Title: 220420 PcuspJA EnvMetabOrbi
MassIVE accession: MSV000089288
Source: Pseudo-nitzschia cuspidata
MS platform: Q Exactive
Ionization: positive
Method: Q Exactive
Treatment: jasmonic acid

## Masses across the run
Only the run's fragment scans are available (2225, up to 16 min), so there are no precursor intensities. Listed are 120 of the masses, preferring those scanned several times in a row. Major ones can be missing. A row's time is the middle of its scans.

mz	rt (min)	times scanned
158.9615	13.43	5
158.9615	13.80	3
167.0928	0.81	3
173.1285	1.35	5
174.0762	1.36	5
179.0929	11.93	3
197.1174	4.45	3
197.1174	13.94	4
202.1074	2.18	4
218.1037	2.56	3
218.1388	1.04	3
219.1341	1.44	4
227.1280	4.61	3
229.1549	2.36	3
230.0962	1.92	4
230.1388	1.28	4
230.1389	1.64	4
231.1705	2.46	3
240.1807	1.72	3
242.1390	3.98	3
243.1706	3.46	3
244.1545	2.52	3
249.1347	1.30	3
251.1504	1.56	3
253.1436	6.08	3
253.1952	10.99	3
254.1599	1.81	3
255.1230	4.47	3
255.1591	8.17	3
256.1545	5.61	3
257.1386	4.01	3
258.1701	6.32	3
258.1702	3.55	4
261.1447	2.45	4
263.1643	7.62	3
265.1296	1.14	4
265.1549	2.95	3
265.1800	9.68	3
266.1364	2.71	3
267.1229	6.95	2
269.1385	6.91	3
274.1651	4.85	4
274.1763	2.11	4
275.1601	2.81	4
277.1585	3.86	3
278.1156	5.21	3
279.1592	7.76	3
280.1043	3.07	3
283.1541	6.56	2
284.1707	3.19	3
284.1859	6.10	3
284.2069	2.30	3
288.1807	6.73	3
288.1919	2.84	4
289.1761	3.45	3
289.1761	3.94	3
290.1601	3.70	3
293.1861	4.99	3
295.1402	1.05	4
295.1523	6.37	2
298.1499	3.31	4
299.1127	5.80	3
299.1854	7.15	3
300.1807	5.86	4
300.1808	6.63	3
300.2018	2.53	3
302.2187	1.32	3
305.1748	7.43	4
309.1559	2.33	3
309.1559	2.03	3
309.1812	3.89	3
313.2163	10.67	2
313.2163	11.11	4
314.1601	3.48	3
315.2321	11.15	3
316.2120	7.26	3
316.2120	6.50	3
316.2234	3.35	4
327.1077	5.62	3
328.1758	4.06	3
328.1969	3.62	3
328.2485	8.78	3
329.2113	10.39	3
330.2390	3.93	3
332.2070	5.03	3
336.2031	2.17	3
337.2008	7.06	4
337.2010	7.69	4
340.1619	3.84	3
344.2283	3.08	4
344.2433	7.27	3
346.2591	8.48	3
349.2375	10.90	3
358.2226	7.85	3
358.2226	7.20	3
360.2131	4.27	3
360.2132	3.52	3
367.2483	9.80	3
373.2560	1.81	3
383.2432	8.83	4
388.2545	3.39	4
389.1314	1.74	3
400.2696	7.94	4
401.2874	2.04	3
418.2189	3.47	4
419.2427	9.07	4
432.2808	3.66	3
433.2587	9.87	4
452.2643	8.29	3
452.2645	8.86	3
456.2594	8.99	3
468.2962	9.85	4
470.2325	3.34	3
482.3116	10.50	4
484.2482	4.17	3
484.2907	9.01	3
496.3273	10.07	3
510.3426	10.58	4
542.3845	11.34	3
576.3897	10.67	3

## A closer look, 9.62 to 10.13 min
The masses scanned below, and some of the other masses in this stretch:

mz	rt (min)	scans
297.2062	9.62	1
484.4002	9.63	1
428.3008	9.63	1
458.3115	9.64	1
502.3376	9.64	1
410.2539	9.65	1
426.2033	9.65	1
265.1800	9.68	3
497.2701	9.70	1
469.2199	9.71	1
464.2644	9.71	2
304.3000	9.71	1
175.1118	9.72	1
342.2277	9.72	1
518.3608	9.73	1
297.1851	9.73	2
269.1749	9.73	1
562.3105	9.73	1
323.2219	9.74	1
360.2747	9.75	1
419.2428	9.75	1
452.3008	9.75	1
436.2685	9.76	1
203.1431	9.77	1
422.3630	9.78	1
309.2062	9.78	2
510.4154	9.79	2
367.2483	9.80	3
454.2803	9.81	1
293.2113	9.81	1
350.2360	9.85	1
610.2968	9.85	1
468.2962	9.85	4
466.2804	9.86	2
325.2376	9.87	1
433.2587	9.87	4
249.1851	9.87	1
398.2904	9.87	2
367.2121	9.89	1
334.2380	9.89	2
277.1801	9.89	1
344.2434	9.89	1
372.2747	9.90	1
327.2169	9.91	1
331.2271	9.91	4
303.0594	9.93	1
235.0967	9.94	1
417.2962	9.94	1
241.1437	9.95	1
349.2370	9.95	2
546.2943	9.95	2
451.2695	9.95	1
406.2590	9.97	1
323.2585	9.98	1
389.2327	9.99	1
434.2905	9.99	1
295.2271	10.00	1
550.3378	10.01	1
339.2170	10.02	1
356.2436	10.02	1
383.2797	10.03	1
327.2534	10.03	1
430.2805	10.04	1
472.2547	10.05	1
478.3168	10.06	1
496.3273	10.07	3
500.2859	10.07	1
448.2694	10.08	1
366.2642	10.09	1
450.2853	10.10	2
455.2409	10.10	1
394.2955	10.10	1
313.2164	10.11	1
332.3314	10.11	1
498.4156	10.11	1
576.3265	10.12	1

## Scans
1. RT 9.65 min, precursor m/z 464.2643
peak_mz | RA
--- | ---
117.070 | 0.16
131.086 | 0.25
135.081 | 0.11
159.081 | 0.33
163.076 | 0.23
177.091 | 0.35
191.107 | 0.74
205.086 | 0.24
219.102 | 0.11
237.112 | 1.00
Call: C25H38NO7+; most likely C25H34O7 as [M+NH4]+. No structure assigned. (p = 0.96).
Peak assignments: 117.070 C9H9+ | 135.081 C9H11O+ | 159.081 C11H11O+ | 163.076 C10H11O2+ | 177.091 C11H13O2+ | 191.107 C12H15O2+ | 205.086 C12H13O3+ | 219.102 C13H15O3+ | 237.112 C13H17O4+

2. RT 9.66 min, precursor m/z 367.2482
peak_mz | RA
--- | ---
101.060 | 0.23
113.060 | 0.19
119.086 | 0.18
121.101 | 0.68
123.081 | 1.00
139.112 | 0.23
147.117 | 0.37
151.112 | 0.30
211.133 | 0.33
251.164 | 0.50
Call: The ion is C21H35O5+. (p = 1.00).
Peak assignments: 101.060 C5H9O2+ | 113.060 C6H9O2+ | 119.086 C9H11+ | 139.112 C9H15O+ | 147.117 C11H15+ | 151.112 C10H15O+ | 211.133 C12H19O3+ | 251.164 C15H23O3+

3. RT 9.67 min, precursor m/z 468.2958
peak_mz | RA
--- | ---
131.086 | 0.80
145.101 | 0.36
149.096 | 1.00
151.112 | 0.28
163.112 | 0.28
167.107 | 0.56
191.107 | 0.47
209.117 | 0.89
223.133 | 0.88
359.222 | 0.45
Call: C25H42NO7+; most likely C25H38O7 as [M+NH4]+. No structure assigned. (p = 0.98).
Peak assignments: 145.101 C11H13+ | 149.096 C10H13O+ | 151.112 C10H15O+ | 163.112 C11H15O+ | 167.107 C10H15O2+ | 191.107 C12H15O2+ | 209.117 C12H17O3+ | 223.133 C13H19O3+ | 359.222 C22H31O4+

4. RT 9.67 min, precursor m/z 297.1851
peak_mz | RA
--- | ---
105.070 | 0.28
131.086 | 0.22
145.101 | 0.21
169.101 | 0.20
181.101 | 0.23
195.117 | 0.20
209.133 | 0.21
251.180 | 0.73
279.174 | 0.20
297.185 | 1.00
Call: The ion is C20H25O2+. (p = 1.00).
Peak assignments: 105.070 C8H9+ | 145.101 C11H13+ | 169.101 C13H13+ | 181.101 C14H13+ | 195.117 C15H15+ | 209.133 C16H17+ | 251.180 C19H23+ | 279.174 C20H23O+ | 297.185 C20H25O2+ (precursor)

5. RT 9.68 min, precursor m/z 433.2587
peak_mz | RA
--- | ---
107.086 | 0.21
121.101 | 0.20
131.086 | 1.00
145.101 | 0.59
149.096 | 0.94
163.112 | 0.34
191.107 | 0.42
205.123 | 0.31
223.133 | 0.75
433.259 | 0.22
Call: Appears at about the same time as scan 3, and together they fit one molecule, C25H38O7, as [M+NH4]+ there and [M+H-H2O]+ here. That would make the ion C25H37O6+.
Peak assignments: 107.086 C8H11+ | 145.101 C11H13+ | 149.096 C10H13O+ | 163.112 C11H15O+ | 191.107 C12H15O2+ | 205.123 C13H17O2+ | 223.133 C13H19O3+ | 433.259 C25H37O6+ (precursor)

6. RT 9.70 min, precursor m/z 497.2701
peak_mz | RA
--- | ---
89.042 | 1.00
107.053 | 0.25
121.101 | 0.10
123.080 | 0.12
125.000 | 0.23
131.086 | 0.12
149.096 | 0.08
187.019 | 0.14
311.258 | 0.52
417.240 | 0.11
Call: By mass alone: 149.096 C10H13O+. Ranked ion formulas (unconfirmed): C28H42NaO4S+ 0.09. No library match.

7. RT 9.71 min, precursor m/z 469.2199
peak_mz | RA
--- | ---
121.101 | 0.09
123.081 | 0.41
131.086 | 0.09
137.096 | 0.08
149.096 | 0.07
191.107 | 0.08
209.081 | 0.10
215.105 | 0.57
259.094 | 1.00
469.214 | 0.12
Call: Elutes with scan 1, and together they fit one molecule, C25H34O7, as [M+NH4]+ there and [M+Na]+ here. So this ion is probably C25H34NaO7+.
Peak assignments: 137.096 C9H13O+ | 149.096 C10H13O+ | 191.107 C12H15O2+ | 209.081 C11H13O4+ | 215.105 C12H16NaO2+ | 259.094 C13H16NaO4+

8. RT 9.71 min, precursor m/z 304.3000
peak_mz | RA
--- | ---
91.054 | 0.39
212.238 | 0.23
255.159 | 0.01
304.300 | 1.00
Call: The ion is C21H38N+. (p = 1.00).
Peak assignments: 91.054 C7H7+ | 212.238 C14H30N+ | 304.300 C21H38N+ (precursor)

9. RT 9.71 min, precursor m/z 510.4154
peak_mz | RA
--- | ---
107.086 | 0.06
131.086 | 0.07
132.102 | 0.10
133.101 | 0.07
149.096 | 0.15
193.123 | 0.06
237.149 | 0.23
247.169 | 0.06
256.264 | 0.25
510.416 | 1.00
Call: Ion formula probably C30H56NO5+. (p = 0.81).
Peak assignments: 107.086 C8H11+ | 132.102 C6H14NO2+ | 149.096 C10H13O+ | 193.123 C12H17O2+ | 237.149 C14H21O3+ | 247.169 C16H23O2+ | 256.264 C16H34NO+ | 510.416 C30H56NO5+ (precursor)

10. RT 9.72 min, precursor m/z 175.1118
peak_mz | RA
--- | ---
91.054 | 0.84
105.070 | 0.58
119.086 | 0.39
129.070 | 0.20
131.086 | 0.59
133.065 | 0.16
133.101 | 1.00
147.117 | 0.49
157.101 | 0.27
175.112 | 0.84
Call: The ion is C12H15O+. (p = 1.00).
Peak assignments: 91.054 C7H7+ | 105.070 C8H9+ | 119.086 C9H11+ | 129.070 C10H9+ | 133.065 C9H9O+ | 147.117 C11H15+ | 157.101 C12H13+ | 175.112 C12H15O+ (precursor)

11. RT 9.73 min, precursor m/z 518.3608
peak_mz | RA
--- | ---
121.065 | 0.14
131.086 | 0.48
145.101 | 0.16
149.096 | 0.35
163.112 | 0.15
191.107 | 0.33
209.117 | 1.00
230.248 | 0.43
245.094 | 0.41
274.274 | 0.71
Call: Ranked ion formulas (unconfirmed): C27H53NO6P+ 0.55. If right, neutral C27H52NO6P, [M+H]+. Assuming C27H53NO6P+: fragments: 274.274 C16H36NO2+, 245.094 C11H18O4P+, 230.248 C14H32NO+, 209.117 C12H17O3+, 191.107 C12H15O2+, 163.112 C11H15O+, 149.096 C10H13O+, 145.101 C11H13+, 121.065 C8H9O+. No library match.

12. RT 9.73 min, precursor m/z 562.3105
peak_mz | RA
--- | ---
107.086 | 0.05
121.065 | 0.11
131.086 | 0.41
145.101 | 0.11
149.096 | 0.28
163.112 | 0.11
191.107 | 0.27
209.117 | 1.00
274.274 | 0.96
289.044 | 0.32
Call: By mass alone: 163.112 C11H15O+, 149.096 C10H13O+, 145.101 C11H13+, 121.065 C8H9O+, 107.086 C8H11+. Formula: undetermined. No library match.

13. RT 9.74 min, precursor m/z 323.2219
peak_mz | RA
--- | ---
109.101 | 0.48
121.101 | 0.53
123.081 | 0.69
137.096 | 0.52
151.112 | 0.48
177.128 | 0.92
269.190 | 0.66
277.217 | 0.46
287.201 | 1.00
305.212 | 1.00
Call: The ion is C19H31O4+. (p = 0.99).
Peak assignments: 109.101 C8H13+ | 137.096 C9H13O+ | 151.112 C10H15O+ | 177.128 C12H17O+ | 269.190 C19H25O+ | 277.217 C18H29O2+ | 287.201 C19H27O2+ | 305.212 C19H29O3+

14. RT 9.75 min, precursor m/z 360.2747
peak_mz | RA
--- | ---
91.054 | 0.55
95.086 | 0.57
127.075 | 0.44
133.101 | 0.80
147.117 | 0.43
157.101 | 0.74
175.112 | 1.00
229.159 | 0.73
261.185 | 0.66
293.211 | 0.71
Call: Ion formula probably C19H38NO5+. (p = 0.56).
Peak assignments: 91.054 C7H7+ | 95.086 C7H11+ | 127.075 C7H11O2+ | 147.117 C11H15+ | 157.101 C12H13+ | 175.112 C12H15O+ | 229.159 C16H21O+ | 261.185 C17H25O2+ | 293.211 C18H29O3+

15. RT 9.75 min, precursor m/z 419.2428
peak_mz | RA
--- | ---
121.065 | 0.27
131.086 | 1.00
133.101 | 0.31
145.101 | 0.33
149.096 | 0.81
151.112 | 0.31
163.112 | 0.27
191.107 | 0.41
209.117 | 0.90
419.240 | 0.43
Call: C24H35O6+; most likely C24H34O6 as [M+H]+. No structure assigned. (p = 0.85).
Peak assignments: 121.065 C8H9O+ | 145.101 C11H13+ | 149.096 C10H13O+ | 151.112 C10H15O+ | 163.112 C11H15O+ | 191.107 C12H15O2+ | 209.117 C12H17O3+ | 419.240 C24H35O6+ (precursor)

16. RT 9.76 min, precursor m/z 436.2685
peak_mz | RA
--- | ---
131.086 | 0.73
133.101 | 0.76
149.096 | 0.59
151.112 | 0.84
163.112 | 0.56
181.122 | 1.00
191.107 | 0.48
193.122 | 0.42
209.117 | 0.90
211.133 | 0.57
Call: Comes out with scan 15, and together they fit one molecule, C24H34O6, as [M+H]+ there and [M+NH4]+ here. From this scan alone: By mass alone: 163.112 C11H15O+, 151.112 C10H15O+, 149.096 C10H13O+. Ranked ion formulas (unconfirmed): C24H38NO6+ 0.40. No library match. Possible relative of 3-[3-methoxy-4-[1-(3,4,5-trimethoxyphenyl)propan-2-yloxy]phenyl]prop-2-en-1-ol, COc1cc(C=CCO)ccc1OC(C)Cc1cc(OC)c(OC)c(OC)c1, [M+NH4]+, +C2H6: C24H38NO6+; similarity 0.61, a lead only.

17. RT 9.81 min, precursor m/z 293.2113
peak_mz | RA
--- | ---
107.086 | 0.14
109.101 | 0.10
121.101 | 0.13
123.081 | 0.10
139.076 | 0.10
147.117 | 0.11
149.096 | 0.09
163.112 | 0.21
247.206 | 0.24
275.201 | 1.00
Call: The ion is C18H29O3+. (p = 1.00).
Peak assignments: 107.086 C8H11+ | 109.101 C8H13+ | 139.076 C8H11O2+ | 147.117 C11H15+ | 149.096 C10H13O+ | 163.112 C11H15O+ | 247.206 C17H27O+ | 275.201 C18H27O2+

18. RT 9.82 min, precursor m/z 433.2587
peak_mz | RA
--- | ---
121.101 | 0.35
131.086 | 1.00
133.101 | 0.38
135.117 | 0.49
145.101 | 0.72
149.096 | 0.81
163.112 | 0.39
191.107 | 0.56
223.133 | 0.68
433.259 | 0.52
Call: Comes out with scan 3, and the two masses fit one molecule, C25H38O7, as [M+NH4]+ there and [M+H-H2O]+ here. The ion is then C25H37O6+.
Peak assignments: 135.117 C10H15+ | 145.101 C11H13+ | 149.096 C10H13O+ | 163.112 C11H15O+ | 191.107 C12H15O2+ | 223.133 C13H19O3+ | 433.259 C25H37O6+ (precursor)

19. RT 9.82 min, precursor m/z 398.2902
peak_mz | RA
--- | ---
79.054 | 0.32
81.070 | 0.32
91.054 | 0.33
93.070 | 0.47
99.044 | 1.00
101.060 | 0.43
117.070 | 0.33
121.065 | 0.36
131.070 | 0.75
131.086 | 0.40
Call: The ion is C22H40NO5+. (p = 1.00).
Peak assignments: 79.054 C6H7+ | 81.070 C6H9+ | 91.054 C7H7+ | 93.070 C7H9+ | 99.044 C5H7O2+ | 101.060 C5H9O2+ | 117.070 C9H9+ | 121.065 C8H9O+ | 131.070 C6H11O3+

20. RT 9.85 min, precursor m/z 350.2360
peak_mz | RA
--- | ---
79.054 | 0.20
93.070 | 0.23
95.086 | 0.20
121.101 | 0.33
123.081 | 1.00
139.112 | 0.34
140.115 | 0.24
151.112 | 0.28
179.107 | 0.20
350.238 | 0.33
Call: Best formula C17H35NO4S as [M+H]+; not identified further.
Peak assignments: 79.054 C6H7+ | 93.070 C7H9+ | 95.086 C7H11+ | 139.112 C9H15O+ | 151.112 C10H15O+ | 179.107 C11H15O2+ | 350.238 C17H36NO4S+ (precursor)

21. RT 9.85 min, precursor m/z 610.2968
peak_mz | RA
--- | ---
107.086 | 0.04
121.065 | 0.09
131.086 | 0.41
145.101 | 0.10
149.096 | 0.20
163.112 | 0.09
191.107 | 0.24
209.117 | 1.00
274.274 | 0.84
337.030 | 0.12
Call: By mass alone: 163.112 C11H15O+, 149.096 C10H13O+, 145.101 C11H13+, 121.065 C8H9O+. Ranked ion formulas (unconfirmed): C29H44N3O11+ 0.31. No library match.

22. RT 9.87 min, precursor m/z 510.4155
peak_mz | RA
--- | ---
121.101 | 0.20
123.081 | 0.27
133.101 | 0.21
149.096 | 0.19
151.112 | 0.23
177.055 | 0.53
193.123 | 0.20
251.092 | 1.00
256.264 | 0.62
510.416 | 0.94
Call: Ion formula probably C30H56NO5+. (p = 0.81).
Peak assignments: 149.096 C10H13O+ | 151.112 C10H15O+ | 177.055 C10H9O3+ | 193.123 C12H17O2+ | 256.264 C16H34NO+ | 510.416 C30H56NO5+ (precursor)

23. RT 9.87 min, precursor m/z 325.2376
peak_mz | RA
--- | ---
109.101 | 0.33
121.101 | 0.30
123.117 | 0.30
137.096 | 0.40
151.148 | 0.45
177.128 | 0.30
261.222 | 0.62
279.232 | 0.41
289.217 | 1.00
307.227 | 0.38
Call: C19H33O4+; most likely C19H32O4 as [M+H]+. No structure assigned. (p = 0.90).
Peak assignments: 109.101 C8H13+ | 123.117 C9H15+ | 137.096 C9H13O+ | 151.148 C11H19+ | 177.128 C12H17O+ | 261.222 C18H29O+ | 279.232 C18H31O2+ | 289.217 C19H29O2+ | 307.227 C19H31O3+

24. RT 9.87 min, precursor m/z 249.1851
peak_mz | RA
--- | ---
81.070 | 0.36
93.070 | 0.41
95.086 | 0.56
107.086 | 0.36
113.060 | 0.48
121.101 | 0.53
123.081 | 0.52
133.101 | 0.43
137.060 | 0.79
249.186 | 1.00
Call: The ion is C16H25O2+. (p = 1.00).
Peak assignments: 81.070 C6H9+ | 93.070 C7H9+ | 95.086 C7H11+ | 107.086 C8H11+ | 113.060 C6H9O2+ | 137.060 C8H9O2+ | 249.186 C16H25O2+ (precursor)

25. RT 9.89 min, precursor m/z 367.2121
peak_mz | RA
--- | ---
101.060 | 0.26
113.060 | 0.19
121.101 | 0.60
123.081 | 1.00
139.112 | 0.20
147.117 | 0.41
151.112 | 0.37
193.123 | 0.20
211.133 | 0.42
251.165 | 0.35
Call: The ion is C20H31O6+. (p = 1.00).
Peak assignments: 101.060 C5H9O2+ | 113.060 C6H9O2+ | 139.112 C9H15O+ | 147.117 C11H15+ | 151.112 C10H15O+ | 193.123 C12H17O2+ | 211.133 C12H19O3+ | 251.165 C15H23O3+

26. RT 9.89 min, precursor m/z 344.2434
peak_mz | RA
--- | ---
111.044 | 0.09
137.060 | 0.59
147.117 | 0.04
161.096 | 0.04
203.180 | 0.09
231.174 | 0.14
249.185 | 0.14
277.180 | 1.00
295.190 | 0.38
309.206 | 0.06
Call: The ion is C18H34NO5+. (p = 1.00).
Peak assignments: 111.044 C6H7O2+ | 137.060 C8H9O2+ | 147.117 C11H15+ | 161.096 C11H13O+ | 203.180 C15H23+ | 231.174 C16H23O+ | 249.185 C16H25O2+ | 277.180 C17H25O3+ | 295.190 C17H27O4+ | 309.206 C18H29O4+

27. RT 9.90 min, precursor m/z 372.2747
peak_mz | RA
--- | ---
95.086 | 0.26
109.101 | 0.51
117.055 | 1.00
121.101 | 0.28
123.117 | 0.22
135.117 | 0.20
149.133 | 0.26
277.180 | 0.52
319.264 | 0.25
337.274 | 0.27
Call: C20H38NO5+; most likely C20H34O5 as [M+NH4]+. No structure assigned. (p = 0.86).
Peak assignments: 95.086 C7H11+ | 109.101 C8H13+ | 117.055 C5H9O3+ | 123.117 C9H15+ | 135.117 C10H15+ | 149.133 C11H17+ | 277.180 C17H25O3+

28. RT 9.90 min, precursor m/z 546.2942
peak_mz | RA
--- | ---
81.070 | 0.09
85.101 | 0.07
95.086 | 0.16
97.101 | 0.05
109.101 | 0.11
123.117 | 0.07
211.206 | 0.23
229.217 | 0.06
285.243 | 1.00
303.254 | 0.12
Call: A weak lead: SQMG 14:0, C23H44O11S, [M+NH4]+. (p = 0.65).
Peak assignments: 81.070 C6H9+ | 85.101 C6H13+ | 95.086 C7H11+ | 97.101 C7H13+ | 109.101 C8H13+ | 123.117 C9H15+ | 211.206 C14H27O+ | 229.217 C14H29O2+ | 285.243 C17H33O3+ | 303.254 C17H35O4+

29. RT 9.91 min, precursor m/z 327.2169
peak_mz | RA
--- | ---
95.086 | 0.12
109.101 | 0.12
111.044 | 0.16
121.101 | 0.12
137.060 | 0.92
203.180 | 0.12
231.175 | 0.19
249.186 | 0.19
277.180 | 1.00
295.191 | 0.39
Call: The ion is C18H31O5+. (p = 0.98).
Peak assignments: 95.086 C7H11+ | 109.101 C8H13+ | 111.044 C6H7O2+ | 137.060 C8H9O2+ | 203.180 C15H23+ | 231.175 C16H23O+ | 249.186 C16H25O2+ | 277.180 C17H25O3+ | 295.191 C17H27O4+

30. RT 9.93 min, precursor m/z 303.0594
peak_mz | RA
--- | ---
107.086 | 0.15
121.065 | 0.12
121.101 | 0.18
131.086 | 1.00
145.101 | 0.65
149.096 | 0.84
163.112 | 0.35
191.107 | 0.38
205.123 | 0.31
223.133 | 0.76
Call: C13H20BrO3+; most likely C13H19BrO3 as [M+H]+. No structure assigned. (p = 0.91).
Peak assignments: 107.086 C8H11+ | 121.065 C8H9O+ | 145.101 C11H13+ | 149.096 C10H13O+ | 163.112 C11H15O+ | 191.107 C12H15O2+ | 205.123 C13H17O2+ | 223.133 C13H19O3+

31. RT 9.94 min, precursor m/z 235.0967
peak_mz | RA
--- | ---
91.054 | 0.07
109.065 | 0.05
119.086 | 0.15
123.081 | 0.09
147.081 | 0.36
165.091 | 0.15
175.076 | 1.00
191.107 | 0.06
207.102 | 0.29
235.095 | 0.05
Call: Level 3: related to the [M+H]+ ion of 5-Methylmellein, Cc1ccc(O)c2c1CC(C)OC2=O, with +C2H2O (+42.0106 Da). So [M+H]+ of C13H14O4. The scaffold is a hypothesis.
Peak assignments: 91.054 C7H7+ | 119.086 C9H11+ | 147.081 C10H11O+ | 165.091 C10H13O2+ | 175.076 C11H11O2+ | 207.102 C12H15O3+ | 235.095 C13H15O4+ (precursor)

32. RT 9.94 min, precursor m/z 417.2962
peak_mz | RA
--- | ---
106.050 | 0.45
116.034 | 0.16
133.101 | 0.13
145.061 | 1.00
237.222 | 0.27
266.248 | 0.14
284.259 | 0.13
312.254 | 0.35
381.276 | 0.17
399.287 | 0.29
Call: C21H41N2O6+; most likely C21H40N2O6 as [M+H]+. No structure assigned. (p = 0.95). Likely class: Carboxylic acids and derivatives.
Peak assignments: 106.050 C3H8NO3+ | 116.034 C4H6NO3+ | 145.061 C5H9N2O3+ | 237.222 C16H29O+ | 266.248 C17H32NO+ | 284.259 C17H34NO2+ | 312.254 C18H34NO3+ | 381.276 C21H37N2O4+
Chance of each structure for C21H40N2O6 [M+H]+: CCCCCCCCCCCCCC(O)CC(=O)NCC(=O)NC(CO)C(=O)O (in silico) (0.15) | CC(C)CCCCCCCCCCC(O)CC(=O)NCC(=O)NC(CO)C(=O)O (in silico) (0.06) | none of these (0.79)

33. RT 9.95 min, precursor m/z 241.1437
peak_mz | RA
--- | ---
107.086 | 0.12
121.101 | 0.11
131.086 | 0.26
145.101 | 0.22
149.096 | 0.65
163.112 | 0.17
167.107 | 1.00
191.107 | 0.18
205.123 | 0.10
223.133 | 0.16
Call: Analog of Methyl jasmonate (CCC=CCC1C(=O)CCC1CC(=O)OC); mass difference +15.9949, +O. So [M+H]+ of C13H20O4. The formula is firmer than the structure.
Peak assignments: 107.086 C8H11+ | 149.096 C10H13O+ | 163.112 C11H15O+ | 167.107 C10H15O2+ | 191.107 C12H15O2+ | 223.133 C13H19O3+

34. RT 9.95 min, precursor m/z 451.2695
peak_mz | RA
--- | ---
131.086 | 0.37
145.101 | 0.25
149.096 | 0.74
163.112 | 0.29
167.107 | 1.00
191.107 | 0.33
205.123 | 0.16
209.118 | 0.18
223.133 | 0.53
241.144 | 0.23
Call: The ion is C25H39O7+. (p = 0.98).
Peak assignments: 145.101 C11H13+ | 149.096 C10H13O+ | 163.112 C11H15O+ | 167.107 C10H15O2+ | 191.107 C12H15O2+ | 205.123 C13H17O2+ | 209.118 C12H17O3+ | 223.133 C13H19O3+ | 241.144 C13H21O4+

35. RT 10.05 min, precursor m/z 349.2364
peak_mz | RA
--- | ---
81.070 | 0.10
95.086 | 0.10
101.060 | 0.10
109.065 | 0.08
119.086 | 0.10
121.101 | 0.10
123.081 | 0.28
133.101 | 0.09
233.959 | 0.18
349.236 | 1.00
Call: Ion formula probably C19H34NaO4+. Another ion of the same compound would help confirm this. (p = 0.82).
Peak assignments: 81.070 C6H9+ | 95.086 C7H11+ | 101.060 C5H9O2+ | 109.065 C7H9O+ | 119.086 C9H11+ | 349.236 C19H34NaO4+ (precursor)

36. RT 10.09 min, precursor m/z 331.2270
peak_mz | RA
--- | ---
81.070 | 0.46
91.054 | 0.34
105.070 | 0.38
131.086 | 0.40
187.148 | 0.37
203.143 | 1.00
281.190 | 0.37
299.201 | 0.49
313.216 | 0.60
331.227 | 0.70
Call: The ion is C21H31O3+. (p = 1.00).
Peak assignments: 81.070 C6H9+ | 91.054 C7H7+ | 105.070 C8H9+ | 187.148 C14H19+ | 203.143 C14H19O+ | 281.190 C20H25O+ | 299.201 C20H27O2+ | 313.216 C21H29O2+ | 331.227 C21H31O3+ (precursor)

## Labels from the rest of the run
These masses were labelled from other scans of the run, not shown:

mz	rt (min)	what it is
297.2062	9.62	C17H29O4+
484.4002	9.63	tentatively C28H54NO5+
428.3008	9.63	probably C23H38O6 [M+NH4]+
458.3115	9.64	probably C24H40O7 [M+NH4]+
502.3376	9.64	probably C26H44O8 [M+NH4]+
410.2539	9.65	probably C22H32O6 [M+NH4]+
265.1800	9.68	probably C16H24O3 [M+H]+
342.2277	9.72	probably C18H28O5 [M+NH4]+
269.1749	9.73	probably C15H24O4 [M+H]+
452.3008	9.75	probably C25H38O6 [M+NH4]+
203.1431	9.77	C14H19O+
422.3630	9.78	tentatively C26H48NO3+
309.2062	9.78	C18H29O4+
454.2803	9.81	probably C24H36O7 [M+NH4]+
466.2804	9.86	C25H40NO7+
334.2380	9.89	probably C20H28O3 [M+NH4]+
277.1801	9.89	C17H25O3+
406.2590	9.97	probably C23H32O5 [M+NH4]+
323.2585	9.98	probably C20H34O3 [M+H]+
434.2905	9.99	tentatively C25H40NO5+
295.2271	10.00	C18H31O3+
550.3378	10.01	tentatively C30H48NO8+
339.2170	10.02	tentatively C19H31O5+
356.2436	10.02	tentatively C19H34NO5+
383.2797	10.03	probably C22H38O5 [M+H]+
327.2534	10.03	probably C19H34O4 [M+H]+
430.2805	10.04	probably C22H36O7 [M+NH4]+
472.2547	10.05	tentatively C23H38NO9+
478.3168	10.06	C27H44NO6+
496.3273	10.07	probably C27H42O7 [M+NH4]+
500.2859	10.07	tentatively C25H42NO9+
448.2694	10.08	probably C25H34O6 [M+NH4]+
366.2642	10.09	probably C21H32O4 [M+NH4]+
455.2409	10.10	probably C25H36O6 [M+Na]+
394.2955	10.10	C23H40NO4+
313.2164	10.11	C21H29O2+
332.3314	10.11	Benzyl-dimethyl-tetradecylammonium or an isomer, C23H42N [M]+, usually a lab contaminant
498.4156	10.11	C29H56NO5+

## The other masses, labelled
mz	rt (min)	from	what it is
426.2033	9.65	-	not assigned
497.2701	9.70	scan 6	not assigned
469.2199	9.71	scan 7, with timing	probably [M+Na]+ of the molecule that gives 464.2644 (C25H34O7)
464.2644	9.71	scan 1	probably C25H34O7 [M+NH4]+
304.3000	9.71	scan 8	C21H38N+
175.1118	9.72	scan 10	C12H15O+
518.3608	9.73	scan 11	not assigned
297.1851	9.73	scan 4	C20H25O2+
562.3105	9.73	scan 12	not assigned
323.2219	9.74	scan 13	C19H31O4+
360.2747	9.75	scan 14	tentatively C19H38NO5+
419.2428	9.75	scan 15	probably C24H34O6 [M+H]+
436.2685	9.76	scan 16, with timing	probably [M+NH4]+ of the molecule that gives 419.2428 (C24H34O6)
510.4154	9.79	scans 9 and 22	tentatively C30H56NO5+
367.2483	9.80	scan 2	C21H35O5+
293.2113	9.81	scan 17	C18H29O3+
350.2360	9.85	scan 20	probably C17H35NO4S [M+H]+
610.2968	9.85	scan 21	not assigned
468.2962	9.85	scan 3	probably C25H38O7 [M+NH4]+
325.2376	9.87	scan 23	probably C19H32O4 [M+H]+
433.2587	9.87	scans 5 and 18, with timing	probably [M+H-H2O]+ of the molecule that gives 468.2962 (C25H38O7)
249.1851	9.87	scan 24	C16H25O2+
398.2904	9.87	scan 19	C22H40NO5+
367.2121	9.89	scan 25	C20H31O6+
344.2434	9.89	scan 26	C18H34NO5+
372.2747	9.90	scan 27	probably C20H34O5 [M+NH4]+
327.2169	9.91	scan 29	C18H31O5+
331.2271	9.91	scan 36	C21H31O3+
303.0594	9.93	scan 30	probably C13H19BrO3 [M+H]+
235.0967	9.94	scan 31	probably C13H14O4 [M+H]+
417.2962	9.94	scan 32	probably C21H40N2O6 [M+H]+
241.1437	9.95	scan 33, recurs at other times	probably C13H20O4 [M+H]+ (perhaps background, or a peak's tail)
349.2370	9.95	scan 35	tentatively C19H34NaO4+
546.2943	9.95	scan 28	tentatively SQMG 14:0, C23H44O11S [M+NH4]+
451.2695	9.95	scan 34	C25H39O7+
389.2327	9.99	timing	probably [M+H]+ of the molecule that gives 406.2590 (C23H32O5)
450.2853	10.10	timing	probably [M+NH4]+ of the molecule that gives 455.2409 (C25H36O6)
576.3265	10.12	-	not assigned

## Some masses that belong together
- At 9.71 min, 2 masses probably come from one molecule, C25H34O7: 464.2644 [M+NH4]+ and 469.2199 [M+Na]+.
- At 9.75 min, 2 masses probably come from one molecule, C24H34O6: 419.2428 [M+H]+ and 436.2685 [M+NH4]+.
- At 9.85 min, 2 masses probably come from one molecule, C25H38O7: 468.2962 [M+NH4]+ and 433.2587 [M+H-H2O]+.
- At 9.97 min, 2 masses probably come from one molecule, C23H32O5: 406.2590 [M+NH4]+ and 389.2327 [M+H]+.
- At 10.10 min, 2 masses probably come from one molecule, C25H36O6: 455.2409 [M+Na]+ and 450.2853 [M+NH4]+.